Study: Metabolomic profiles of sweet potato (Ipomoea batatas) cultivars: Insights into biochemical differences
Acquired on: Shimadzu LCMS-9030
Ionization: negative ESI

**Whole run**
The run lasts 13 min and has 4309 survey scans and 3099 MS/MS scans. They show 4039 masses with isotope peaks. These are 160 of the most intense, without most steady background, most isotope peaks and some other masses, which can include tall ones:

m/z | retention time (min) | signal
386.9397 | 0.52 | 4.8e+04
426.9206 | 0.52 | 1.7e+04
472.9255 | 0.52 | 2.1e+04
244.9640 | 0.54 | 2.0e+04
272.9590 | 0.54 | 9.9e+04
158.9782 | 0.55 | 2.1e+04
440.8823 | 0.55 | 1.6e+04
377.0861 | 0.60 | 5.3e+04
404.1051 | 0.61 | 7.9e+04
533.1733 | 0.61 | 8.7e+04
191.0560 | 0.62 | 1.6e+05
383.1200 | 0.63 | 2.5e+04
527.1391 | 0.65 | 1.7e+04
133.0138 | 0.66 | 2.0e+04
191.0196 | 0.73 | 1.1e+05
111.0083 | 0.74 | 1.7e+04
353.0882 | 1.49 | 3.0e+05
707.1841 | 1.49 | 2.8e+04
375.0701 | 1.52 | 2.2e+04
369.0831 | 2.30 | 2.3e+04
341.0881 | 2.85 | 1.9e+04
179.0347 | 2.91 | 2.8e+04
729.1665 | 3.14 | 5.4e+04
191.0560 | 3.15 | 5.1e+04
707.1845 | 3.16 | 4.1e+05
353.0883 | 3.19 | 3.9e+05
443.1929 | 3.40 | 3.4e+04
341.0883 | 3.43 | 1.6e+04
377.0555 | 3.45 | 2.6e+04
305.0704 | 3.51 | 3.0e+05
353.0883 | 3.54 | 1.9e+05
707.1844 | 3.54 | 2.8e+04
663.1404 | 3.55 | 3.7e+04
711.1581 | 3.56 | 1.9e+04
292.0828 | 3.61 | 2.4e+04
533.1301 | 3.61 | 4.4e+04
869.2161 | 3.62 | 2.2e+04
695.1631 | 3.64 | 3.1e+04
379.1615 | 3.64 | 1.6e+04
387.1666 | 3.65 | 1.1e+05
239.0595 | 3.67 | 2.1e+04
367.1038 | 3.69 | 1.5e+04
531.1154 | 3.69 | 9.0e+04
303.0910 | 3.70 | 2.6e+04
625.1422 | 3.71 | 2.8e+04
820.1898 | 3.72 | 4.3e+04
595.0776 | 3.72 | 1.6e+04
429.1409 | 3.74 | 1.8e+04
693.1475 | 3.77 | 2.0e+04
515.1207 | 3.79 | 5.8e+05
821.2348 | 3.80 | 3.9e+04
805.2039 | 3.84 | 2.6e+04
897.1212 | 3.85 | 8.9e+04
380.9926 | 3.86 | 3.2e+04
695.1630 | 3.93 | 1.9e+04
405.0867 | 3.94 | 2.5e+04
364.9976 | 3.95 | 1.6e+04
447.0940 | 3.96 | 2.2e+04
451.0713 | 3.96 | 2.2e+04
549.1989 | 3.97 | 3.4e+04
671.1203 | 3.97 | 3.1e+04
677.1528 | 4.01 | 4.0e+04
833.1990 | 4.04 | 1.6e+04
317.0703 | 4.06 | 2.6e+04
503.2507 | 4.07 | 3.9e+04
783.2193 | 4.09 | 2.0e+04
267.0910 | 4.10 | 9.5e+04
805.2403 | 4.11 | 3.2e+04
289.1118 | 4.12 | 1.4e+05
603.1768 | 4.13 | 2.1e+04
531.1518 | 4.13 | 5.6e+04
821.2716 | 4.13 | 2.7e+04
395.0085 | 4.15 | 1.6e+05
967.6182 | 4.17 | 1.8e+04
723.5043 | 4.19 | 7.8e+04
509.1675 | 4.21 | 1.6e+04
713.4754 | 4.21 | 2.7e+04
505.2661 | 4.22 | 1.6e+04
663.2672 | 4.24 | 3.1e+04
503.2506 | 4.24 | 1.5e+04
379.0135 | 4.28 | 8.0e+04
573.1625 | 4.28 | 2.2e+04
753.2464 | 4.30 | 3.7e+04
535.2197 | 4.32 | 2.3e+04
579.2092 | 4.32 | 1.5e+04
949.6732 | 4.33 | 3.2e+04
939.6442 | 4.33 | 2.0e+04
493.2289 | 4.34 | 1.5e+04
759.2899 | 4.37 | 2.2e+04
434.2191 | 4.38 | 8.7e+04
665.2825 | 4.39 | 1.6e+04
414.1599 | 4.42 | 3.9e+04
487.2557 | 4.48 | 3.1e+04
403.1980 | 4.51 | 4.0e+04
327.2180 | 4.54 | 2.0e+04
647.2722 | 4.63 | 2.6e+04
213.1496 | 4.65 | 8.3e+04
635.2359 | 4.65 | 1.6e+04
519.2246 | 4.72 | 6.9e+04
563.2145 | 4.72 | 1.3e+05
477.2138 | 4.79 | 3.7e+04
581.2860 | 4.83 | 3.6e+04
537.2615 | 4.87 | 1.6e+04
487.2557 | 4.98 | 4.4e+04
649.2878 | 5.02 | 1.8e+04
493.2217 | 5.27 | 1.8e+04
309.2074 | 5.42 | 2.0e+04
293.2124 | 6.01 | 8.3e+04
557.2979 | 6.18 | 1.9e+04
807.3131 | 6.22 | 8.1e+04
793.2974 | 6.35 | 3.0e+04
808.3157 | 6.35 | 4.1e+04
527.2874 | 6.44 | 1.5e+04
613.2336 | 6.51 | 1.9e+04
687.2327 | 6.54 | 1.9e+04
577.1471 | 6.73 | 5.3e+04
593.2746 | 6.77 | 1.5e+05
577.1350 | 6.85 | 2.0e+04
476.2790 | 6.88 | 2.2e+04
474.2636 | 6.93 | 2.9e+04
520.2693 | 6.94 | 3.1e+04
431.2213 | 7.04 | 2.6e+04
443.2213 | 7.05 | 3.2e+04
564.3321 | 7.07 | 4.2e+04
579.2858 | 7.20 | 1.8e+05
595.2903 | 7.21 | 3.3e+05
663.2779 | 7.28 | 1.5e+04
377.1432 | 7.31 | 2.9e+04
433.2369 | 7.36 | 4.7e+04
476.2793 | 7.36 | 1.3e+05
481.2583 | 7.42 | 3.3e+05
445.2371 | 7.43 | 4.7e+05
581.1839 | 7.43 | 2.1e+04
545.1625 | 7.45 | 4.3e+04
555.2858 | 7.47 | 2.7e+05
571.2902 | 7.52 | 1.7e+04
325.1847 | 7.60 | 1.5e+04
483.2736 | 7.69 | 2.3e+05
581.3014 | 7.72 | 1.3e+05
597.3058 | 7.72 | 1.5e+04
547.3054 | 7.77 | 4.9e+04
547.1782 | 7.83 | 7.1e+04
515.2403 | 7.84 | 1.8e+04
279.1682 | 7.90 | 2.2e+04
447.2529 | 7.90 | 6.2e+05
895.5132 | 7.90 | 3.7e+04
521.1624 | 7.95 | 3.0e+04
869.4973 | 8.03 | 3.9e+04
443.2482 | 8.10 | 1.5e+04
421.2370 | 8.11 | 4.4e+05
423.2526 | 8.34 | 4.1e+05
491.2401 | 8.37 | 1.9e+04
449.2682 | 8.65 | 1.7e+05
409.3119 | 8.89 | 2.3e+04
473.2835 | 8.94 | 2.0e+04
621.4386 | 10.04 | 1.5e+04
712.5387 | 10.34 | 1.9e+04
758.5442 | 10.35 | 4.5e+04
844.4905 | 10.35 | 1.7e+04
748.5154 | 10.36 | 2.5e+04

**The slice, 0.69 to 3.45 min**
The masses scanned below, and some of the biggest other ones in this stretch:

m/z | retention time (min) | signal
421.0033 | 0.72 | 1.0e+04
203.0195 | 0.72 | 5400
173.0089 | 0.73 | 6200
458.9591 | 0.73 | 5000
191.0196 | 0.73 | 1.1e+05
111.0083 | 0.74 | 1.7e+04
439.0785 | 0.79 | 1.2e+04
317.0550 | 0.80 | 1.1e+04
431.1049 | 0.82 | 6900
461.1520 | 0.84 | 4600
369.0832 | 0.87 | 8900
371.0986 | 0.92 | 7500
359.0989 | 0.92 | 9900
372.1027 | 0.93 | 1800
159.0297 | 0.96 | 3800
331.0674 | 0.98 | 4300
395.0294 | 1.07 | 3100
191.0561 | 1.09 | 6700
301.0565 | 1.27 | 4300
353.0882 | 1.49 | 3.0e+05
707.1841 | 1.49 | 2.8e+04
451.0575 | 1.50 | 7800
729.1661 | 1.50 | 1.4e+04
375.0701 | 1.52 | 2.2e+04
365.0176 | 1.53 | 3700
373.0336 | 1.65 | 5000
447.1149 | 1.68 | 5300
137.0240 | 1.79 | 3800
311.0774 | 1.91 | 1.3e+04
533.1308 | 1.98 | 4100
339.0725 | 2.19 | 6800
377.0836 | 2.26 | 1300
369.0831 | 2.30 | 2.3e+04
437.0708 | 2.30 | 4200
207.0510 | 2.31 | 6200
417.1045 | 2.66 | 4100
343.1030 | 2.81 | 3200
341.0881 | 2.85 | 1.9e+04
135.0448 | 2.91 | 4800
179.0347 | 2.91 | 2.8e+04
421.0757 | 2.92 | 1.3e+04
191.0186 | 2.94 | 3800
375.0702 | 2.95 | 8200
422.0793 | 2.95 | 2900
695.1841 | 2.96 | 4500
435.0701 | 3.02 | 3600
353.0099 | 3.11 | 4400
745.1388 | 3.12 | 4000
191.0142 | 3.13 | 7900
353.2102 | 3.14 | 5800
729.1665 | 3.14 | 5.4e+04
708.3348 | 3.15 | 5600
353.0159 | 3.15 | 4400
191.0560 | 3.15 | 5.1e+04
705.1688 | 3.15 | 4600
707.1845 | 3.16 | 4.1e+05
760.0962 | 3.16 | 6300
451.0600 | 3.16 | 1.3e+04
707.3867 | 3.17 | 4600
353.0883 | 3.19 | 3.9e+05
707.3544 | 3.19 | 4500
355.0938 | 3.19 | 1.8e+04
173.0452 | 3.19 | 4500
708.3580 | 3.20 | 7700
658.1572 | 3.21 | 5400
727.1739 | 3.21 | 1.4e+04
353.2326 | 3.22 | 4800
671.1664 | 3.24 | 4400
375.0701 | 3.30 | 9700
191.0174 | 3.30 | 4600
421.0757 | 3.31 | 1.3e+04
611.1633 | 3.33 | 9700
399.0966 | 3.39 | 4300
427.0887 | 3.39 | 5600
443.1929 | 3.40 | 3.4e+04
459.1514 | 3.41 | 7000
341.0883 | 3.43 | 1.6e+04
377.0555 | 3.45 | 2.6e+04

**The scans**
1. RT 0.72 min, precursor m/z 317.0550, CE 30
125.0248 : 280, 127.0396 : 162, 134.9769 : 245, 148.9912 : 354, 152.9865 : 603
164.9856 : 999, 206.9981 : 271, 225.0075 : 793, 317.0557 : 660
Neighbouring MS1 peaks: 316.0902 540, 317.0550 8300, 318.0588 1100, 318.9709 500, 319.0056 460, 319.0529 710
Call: Ion C9H17O10S-, likely [M-H]- of C9H18O10S; structure open.
Fragment ions: 317.0557 C9H17O10S- (precursor); 225.0075 C6H9O7S- loss of C3H8O3; 164.9856 C4H5O5S- loss of C5H12O5; 152.9865 C3H5O5S- loss of C6H12O5; 148.9912 C4H5O4S- loss of C5H12O6; 127.0396 C6H7O3-; 125.0248 C6H5O3-
Structure candidates for C9H18O10S [M-H]-, most likely first: O=S(=O)(O)CC1OC(OCC(O)CO)C(O)C(O)C1O 44%; O=S(=O)(O)CC1OC(OC(CO)CO)C(O)C(O)C1O 19%; not listed 37%

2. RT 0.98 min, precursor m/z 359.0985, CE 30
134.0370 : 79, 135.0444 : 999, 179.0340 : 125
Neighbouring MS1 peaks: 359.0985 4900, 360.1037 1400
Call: Ion C15H19O10-, likely [M-H]- of C15H20O10; structure open.
Fragment ions: 179.0340 C9H7O4- loss of C6H12O6; 135.0444 C8H7O2-

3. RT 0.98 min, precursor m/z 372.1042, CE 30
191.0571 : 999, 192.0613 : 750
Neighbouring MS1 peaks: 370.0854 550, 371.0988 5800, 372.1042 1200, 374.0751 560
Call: Tentative composition C16H19O10-. The selected precursor is its M+1 isotope peak.

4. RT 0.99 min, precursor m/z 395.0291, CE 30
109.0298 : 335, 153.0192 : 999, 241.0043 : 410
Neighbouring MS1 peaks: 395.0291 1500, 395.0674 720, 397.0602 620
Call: Composition C13H15O12S-; not identified further.
Fragment ions: 153.0192 C7H5O4-; 109.0298 C6H5O2-

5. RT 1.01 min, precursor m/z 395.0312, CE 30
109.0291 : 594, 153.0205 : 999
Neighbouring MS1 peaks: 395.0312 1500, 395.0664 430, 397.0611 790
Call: Composition C13H15O12S-; not identified further. A better scan would help confirm this.

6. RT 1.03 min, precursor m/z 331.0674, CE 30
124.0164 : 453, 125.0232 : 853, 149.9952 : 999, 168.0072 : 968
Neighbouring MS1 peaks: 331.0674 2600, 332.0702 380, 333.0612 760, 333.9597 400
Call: Ion C13H15O10-, likely [M-H]- of C13H16O10; structure open. A better scan would help confirm this.
Fragment ions: 125.0232 C6H5O3-; 124.0164 C6H4O3-•
Structure candidates for C13H16O10 [M-H]-, most likely first: 4-Glucogallic acid, O=C(O)c1cc(O)c(OC2OC(CO)C(O)C(O)C2O)c(O)c1 33%; 3-Glucogallic acid, O=C(O)c1cc(O)c(O)c(OC2OC(CO)C(O)C(O)C2O)c1 10%; O=C(O)c1c(O)cc(O)cc1OC1OC(CO)C(O)C(O)C1O 3%; not listed 54%

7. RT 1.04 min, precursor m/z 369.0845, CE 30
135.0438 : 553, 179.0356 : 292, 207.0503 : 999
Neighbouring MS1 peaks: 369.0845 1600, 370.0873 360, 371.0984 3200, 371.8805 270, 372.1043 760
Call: Ion C16H17O10-, likely [M-H]- of C16H18O10; structure open.
Fragment ions: 207.0503 C7H11O7- loss of C9H6O3; 179.0356 C9H7O4- loss of C7H10O6
Structure candidates for C16H18O10 [M-H]-, most likely first: O=C(C=Cc1ccc(O)c(O)c1)OC1CC(O)(C(=O)O)C(O)C(O)C1O 21%; O=C(C=Cc1ccc(O)c(O)c1)OC1C(O)C(O)CC(O)(C(=O)O)C1O (in silico) 9%; not listed 70%

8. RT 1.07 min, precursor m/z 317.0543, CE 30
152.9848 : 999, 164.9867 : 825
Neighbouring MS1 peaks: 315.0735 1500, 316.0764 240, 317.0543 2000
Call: Tentative composition C9H17O10S-. A better scan would help confirm this. Much of the strong signal is not assigned to this ion.

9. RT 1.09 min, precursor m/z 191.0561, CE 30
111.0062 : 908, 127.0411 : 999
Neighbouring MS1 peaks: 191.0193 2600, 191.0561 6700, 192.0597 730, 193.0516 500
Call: Tentative composition C7H11O6-. A better scan would help confirm this.

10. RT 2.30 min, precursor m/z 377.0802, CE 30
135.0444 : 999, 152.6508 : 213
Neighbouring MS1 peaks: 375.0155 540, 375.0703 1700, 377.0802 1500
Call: Tentative composition C19H18ClO6-. A better scan would help confirm this.
Fragment ions: 135.0444 C8H7O2-

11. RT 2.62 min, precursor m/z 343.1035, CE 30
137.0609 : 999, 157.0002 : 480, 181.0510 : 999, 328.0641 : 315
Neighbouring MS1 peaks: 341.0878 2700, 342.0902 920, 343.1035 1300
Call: Ion C15H19O9-, likely [M-H]- of C15H20O9; structure open.
Fragment ions: 181.0510 C9H9O4- loss of C6H10O5; 137.0609 C8H9O2-

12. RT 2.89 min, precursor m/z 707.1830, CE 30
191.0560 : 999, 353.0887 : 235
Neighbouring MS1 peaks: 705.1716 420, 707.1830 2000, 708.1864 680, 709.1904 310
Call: Tentative composition C32H35O18-.
Fragment ions: 353.0887 C16H17O9-; 191.0560 C7H11O6-

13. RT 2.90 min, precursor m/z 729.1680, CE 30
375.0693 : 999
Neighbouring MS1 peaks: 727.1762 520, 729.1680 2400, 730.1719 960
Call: Tentative composition C32H34NaO18-. Another ion of the same compound would help confirm this.
Fragment ions: 375.0693 C16H16NaO9-

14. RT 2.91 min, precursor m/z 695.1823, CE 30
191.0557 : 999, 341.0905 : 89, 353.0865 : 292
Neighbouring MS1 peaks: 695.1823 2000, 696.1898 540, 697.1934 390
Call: Ion C31H35O18-, likely [M-H]- of C31H36O18; structure open.
Fragment ions: 353.0865 C16H17O9-; 191.0557 C7H11O6-

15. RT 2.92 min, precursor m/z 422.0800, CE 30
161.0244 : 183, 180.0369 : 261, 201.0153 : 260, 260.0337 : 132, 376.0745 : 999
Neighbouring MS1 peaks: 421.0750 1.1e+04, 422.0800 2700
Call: Neutral losses: CH2O2 to 376.0745. Tentative formulas, best first: C15H21ClN3O7S-, score 0.24.

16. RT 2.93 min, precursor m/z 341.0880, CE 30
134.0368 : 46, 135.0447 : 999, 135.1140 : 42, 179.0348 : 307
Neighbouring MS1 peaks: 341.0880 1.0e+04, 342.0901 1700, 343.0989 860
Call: Ion C15H17O9-, likely [M-H]- of C15H18O9; structure open. Class: Organooxygen compounds.
Fragment ions: 179.0348 C9H7O4- loss of C6H10O5; 135.0447 C8H7O2-
Structure candidates for C15H18O9 [M-H]-, most likely first: Glucocaffeic acid, O=C(O)C=Cc1ccc(OC2OC(CO)C(O)C(O)C2O)c(O)c1 10%; Caffeic acid hexoside, O=C(C=Cc1ccc(O)c(O)c1)OC1OC(CO)C(O)C(O)C1O 10%; Caffeic acid 3-glucoside, O=C(O)C=Cc1ccc(O)c(OC2OC(CO)C(O)C(O)C2O)c1 6%; not listed 74%

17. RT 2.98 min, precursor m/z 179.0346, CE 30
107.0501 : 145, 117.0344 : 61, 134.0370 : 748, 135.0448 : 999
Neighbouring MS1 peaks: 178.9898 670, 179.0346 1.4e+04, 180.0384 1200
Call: Likely Caffeic acid, O=C(O)C=Cc1ccc(O)c(O)c1 (C9H8O4, [M-H]-).
Fragment ions: 135.0448 C8H7O2- loss of CO2; 134.0370 C8H6O2-•; 117.0344 C8H5O- loss of CH2O3; 107.0501 C7H7O- loss of C2O3
Structure candidates for C9H8O4 [M-H]-, most likely first: Caffeic acid, O=C(O)C=Cc1ccc(O)c(O)c1 73%; not listed 27%

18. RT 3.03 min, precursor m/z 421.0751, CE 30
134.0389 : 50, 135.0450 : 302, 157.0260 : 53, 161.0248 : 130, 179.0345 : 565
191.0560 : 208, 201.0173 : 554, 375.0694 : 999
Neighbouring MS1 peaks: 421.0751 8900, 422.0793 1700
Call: Neutral losses: CH2O2 to 375.0694.

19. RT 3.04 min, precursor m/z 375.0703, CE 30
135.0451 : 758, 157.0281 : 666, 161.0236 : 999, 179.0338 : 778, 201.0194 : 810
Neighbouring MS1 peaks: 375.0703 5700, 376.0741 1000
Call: Likely Chlorogenic Acid, O=C(C=Cc1ccc(O)c(O)c1)OC1CC(O)(C(=O)O)CC(O)C1O (C16H18O9, [M+Na-2H]-). Another ion of the same compound would help confirm this.
Fragment ions: 179.0338 C9H7O4- caffeate; 161.0236 C9H5O3-; 135.0451 C8H7O2-

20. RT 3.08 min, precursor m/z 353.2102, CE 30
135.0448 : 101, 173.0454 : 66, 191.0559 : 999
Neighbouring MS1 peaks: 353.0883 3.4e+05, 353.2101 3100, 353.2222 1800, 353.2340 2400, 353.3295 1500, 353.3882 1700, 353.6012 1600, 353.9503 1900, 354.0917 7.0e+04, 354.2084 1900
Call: Tentative formulas, best first: C16H34O6P-, score 0.87. The first would be C16H35O6P as [M-H]-. The spectrum may be mixed.

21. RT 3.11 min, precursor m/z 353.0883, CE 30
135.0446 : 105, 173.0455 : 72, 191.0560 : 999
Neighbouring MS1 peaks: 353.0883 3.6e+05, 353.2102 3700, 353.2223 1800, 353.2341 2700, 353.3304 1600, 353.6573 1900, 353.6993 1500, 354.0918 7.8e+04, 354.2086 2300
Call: This mass peaks at the same time as that of scan 12, which has this ion among its fragments, so it may be a piece broken off in the ion source. From this scan alone: [M-H]- of Chlorogenic Acid (C16H18O9); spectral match. O=C(C=Cc1ccc(O)c(O)c1)OC1CC(O)(C(=O)O)CC(O)C1O The isomer 1-Caffeoylquinic acid (O=C(C=Cc1ccc(O)c(O)c1)OC1(C(=O)O)CC(O)C(O)C(O)C1) fits about as well.
Fragment ions: 191.0560 C7H11O6- loss of C9H6O3; 173.0455 C7H9O5- loss of C9H8O4; 135.0446 C8H7O2-

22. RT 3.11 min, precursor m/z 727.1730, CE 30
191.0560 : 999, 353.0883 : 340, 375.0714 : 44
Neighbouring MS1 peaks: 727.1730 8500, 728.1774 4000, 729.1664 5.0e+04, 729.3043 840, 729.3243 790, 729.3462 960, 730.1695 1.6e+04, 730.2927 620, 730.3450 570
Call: Tentative formulas, best first: C25H36N4O19P-, score 0.20.

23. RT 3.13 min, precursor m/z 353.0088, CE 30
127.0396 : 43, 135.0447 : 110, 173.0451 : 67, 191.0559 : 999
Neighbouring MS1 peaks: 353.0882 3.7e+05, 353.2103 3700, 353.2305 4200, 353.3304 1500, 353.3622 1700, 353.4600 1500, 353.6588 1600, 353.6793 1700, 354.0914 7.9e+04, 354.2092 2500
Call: Likely multiply charged ion. Another ion of the same compound would help confirm this. The spectrum may be mixed.

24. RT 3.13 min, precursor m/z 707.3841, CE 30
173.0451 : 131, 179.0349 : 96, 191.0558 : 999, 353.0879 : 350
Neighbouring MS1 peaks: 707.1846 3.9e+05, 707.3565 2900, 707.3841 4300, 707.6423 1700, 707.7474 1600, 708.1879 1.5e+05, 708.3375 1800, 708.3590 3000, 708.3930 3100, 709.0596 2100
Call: Tentative formulas, best first: C38H59O10S-, score 0.19; C41H55O10-, score 0.19. The spectrum may be mixed.

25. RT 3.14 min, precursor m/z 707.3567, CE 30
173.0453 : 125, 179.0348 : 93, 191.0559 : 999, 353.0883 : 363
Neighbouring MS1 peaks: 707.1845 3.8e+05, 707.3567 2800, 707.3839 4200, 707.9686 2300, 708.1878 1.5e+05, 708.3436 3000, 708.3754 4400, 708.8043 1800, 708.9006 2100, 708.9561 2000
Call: Tentative formulas, best first: C39H51N2O10-, score 0.20. The spectrum may be mixed.

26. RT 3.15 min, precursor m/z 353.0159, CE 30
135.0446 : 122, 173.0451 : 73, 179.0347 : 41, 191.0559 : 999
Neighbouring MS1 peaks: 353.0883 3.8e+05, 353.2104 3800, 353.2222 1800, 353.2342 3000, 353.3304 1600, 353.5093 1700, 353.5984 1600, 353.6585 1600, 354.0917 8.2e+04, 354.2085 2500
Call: Tentative formulas, best first: C15H13O6S2-, score 0.77. The first would be C15H14O6S2 as [M-H]-. If C15H13O6S2-: fragments: 179.0347 C9H7O4-, 173.0451 C7H9O5-, 135.0446 C8H7O2-. The spectrum may be mixed.

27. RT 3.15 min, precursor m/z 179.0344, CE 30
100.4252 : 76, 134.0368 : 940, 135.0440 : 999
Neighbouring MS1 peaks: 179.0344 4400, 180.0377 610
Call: Likely Caffeic acid, O=C(O)C=Cc1ccc(O)c(O)c1 or a close isomer (C9H8O4, [M-H]-).
Fragment ions: 135.0440 C8H7O2- loss of CO2; 134.0368 C8H6O2-•
Structure candidates for C9H8O4 [M-H]-, most likely first: Caffeic acid, O=C(O)C=Cc1ccc(O)c(O)c1 37%; not listed 63%

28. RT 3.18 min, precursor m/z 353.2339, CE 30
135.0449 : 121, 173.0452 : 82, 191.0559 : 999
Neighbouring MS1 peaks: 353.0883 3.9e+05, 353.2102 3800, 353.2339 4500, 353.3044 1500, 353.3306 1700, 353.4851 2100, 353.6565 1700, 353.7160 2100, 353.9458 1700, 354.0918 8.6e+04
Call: Composition C20H33O5-; not identified further. Much of the strong signal is not assigned to this ion. The spectrum may be mixed.

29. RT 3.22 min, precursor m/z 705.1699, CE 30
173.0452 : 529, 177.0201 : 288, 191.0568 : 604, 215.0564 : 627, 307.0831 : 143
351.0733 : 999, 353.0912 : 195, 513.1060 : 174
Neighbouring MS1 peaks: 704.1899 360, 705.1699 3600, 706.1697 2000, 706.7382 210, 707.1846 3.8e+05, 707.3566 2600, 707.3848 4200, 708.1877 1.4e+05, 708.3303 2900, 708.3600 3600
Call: Composition C32H33O18-; not identified further. Class: Organooxygen compounds.
Fragment ions: 307.0831 C15H15O7-; 215.0564 C9H11O6-; 191.0568 C7H11O6-; 173.0452 C7H9O5-

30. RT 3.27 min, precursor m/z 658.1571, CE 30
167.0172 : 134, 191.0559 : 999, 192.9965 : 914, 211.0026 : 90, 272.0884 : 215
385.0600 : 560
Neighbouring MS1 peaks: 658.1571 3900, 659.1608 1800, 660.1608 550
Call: Tentative composition C26H32N3O15S-.
Fragment ions: 385.0600 C16H17O9S-; 272.0884 C10H14N3O6-; 192.9965 C9H5O3S-; 191.0559 C7H11O6-; 167.0172 C8H7O2S-

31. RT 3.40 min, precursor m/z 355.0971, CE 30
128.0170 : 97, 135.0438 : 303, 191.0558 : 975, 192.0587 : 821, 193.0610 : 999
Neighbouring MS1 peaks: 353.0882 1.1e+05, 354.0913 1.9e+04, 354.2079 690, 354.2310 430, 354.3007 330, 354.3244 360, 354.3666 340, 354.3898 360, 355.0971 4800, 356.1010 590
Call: Tentative composition C16H17O9-. The selected precursor is its M+2 isotope peak.

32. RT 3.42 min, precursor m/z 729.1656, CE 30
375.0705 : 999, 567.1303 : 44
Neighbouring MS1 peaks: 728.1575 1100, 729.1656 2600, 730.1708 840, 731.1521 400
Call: This mass peaks at the same time as that of scan 21, and the two masses fit one molecule, C16H18O9, as [M-H]- there and [2M+Na-2H]- here. So this ion is probably C32H34NaO18-.
Fragment ions: 567.1303 C23H28NaO15- loss of C9H6O3

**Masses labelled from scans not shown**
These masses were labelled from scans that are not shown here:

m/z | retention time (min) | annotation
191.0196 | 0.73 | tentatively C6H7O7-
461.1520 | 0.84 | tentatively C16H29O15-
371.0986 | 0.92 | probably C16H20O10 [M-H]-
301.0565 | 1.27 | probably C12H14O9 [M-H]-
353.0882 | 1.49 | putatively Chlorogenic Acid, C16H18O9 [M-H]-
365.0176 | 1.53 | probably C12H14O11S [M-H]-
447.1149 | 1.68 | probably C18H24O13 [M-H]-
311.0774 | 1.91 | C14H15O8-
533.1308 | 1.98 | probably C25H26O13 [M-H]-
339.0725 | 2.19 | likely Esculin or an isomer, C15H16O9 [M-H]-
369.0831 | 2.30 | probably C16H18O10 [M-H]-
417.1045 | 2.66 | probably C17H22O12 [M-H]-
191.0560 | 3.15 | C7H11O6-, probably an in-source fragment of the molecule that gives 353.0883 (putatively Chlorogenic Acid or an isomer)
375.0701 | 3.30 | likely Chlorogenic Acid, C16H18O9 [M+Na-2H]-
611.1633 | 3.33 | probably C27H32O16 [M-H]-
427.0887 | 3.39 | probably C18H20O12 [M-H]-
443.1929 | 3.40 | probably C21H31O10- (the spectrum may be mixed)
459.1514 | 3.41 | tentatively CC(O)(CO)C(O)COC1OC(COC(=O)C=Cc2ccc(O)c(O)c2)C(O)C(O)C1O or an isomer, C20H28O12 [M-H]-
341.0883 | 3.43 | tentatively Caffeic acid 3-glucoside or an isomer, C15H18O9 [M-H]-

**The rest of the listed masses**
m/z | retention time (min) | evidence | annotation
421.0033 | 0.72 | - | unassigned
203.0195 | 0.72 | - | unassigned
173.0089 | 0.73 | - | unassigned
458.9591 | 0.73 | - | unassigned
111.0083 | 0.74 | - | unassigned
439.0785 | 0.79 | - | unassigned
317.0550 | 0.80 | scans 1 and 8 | probably C9H18O10S [M-H]-
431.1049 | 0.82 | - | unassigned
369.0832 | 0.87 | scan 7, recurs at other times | probably C16H18O10 [M-H]- (perhaps background, or a peak's tail)
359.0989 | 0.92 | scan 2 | probably C15H20O10 [M-H]-
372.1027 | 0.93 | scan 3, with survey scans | probably an isotope peak of 371.0986
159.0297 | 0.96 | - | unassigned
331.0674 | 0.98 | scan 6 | probably C13H16O10 [M-H]-
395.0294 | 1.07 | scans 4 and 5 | C13H15O12S-
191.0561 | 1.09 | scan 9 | tentatively C7H11O6-
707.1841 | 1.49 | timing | probably [2M-H]- of the molecule that gives 353.0882 (putatively Chlorogenic Acid)
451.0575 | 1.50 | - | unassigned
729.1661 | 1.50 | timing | probably [2M+Na-2H]- of the molecule that gives 353.0882 (putatively Chlorogenic Acid)
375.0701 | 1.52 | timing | probably [M+Na-2H]- of the molecule that gives 353.0882 (putatively Chlorogenic Acid)
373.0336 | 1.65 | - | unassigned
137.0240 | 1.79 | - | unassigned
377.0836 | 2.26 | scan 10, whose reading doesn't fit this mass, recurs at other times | unassigned (perhaps background, or a peak's tail)
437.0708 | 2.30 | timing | probably [M-H+HCOONa]- of the molecule that gives 369.0831 (C16H18O10)
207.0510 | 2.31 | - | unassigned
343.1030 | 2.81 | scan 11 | probably C15H20O9 [M-H]-
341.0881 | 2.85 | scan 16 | probably C15H18O9 [M-H]-
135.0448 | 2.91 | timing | probably an in-source fragment of the molecule that gives 179.0347 (likely Caffeic acid)
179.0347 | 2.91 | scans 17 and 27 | likely Caffeic acid, C9H8O4 [M-H]-
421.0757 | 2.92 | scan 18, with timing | probably [M-H+HCOONa]- of the molecule that gives 375.0702 (likely Chlorogenic Acid)
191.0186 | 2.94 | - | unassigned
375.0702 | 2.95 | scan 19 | likely Chlorogenic Acid, C16H18O9 [M+Na-2H]-
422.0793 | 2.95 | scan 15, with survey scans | probably an isotope peak of 421.0757
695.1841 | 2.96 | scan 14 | probably C31H36O18 [M-H]-
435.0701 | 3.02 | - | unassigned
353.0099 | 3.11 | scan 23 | probably a multiply charged ion
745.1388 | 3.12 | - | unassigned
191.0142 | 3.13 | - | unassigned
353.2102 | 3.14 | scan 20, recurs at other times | unassigned (perhaps background, or a peak's tail)
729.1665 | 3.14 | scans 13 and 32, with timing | probably [2M+Na-2H]- of the molecule that gives 353.0883 (putatively Chlorogenic Acid or an isomer)
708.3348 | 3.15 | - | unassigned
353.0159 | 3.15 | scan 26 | unassigned
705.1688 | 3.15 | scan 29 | C32H33O18-
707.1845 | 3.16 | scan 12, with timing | probably [2M-H]- of the molecule that gives 353.0883 (putatively Chlorogenic Acid or an isomer)
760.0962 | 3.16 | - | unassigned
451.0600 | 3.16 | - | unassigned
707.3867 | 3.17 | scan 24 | unassigned
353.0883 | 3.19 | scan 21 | putatively Chlorogenic Acid or an isomer, C16H18O9 [M-H]-
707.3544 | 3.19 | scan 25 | unassigned
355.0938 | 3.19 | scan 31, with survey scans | probably an isotope peak of 353.0883
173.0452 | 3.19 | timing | probably an in-source fragment of the molecule that gives 705.1688 (C32H33O18-)
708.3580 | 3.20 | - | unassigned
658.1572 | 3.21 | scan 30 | tentatively C26H32N3O15S-
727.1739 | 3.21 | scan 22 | unassigned
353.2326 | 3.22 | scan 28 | probably C20H33O5- (the spectrum may be mixed)
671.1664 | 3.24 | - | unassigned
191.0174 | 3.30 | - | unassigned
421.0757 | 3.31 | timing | probably [M-H+HCOONa]- of the molecule that gives 375.0701 (likely Chlorogenic Acid)
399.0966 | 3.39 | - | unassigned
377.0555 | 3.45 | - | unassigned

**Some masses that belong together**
- At 1.49 min, 4 masses probably come from one molecule, putatively Chlorogenic Acid (C16H18O9): 353.0882 [M-H]-, 375.0701 [M+Na-2H]-, 707.1841 [2M-H]- and 729.1661 [2M+Na-2H]-.
- At 2.30 min, 2 masses probably come from one molecule, C16H18O10: 369.0831 [M-H]- and 437.0708 [M-H+HCOONa]-.
- At 2.91 min, 2 masses probably come from one molecule, likely Caffeic acid (C9H8O4): 179.0347 [M-H]- and 135.0448 fragment.
- At 2.95 min, 2 masses probably come from one molecule, likely Chlorogenic Acid (C16H18O9): 375.0702 [M+Na-2H]- and 421.0757 [M-H+HCOONa]-.
- At 3.19 min, 4 masses probably come from one molecule, putatively Chlorogenic Acid or an isomer (C16H18O9): 353.0883 [M-H]-, 707.1845 [2M-H]-, 729.1665 [2M+Na-2H]- and 191.0560 fragment.
- At 3.30 min, 2 masses probably come from one molecule, likely Chlorogenic Acid (C16H18O9): 375.0701 [M+Na-2H]- and 421.0757 [M-H+HCOONa]-.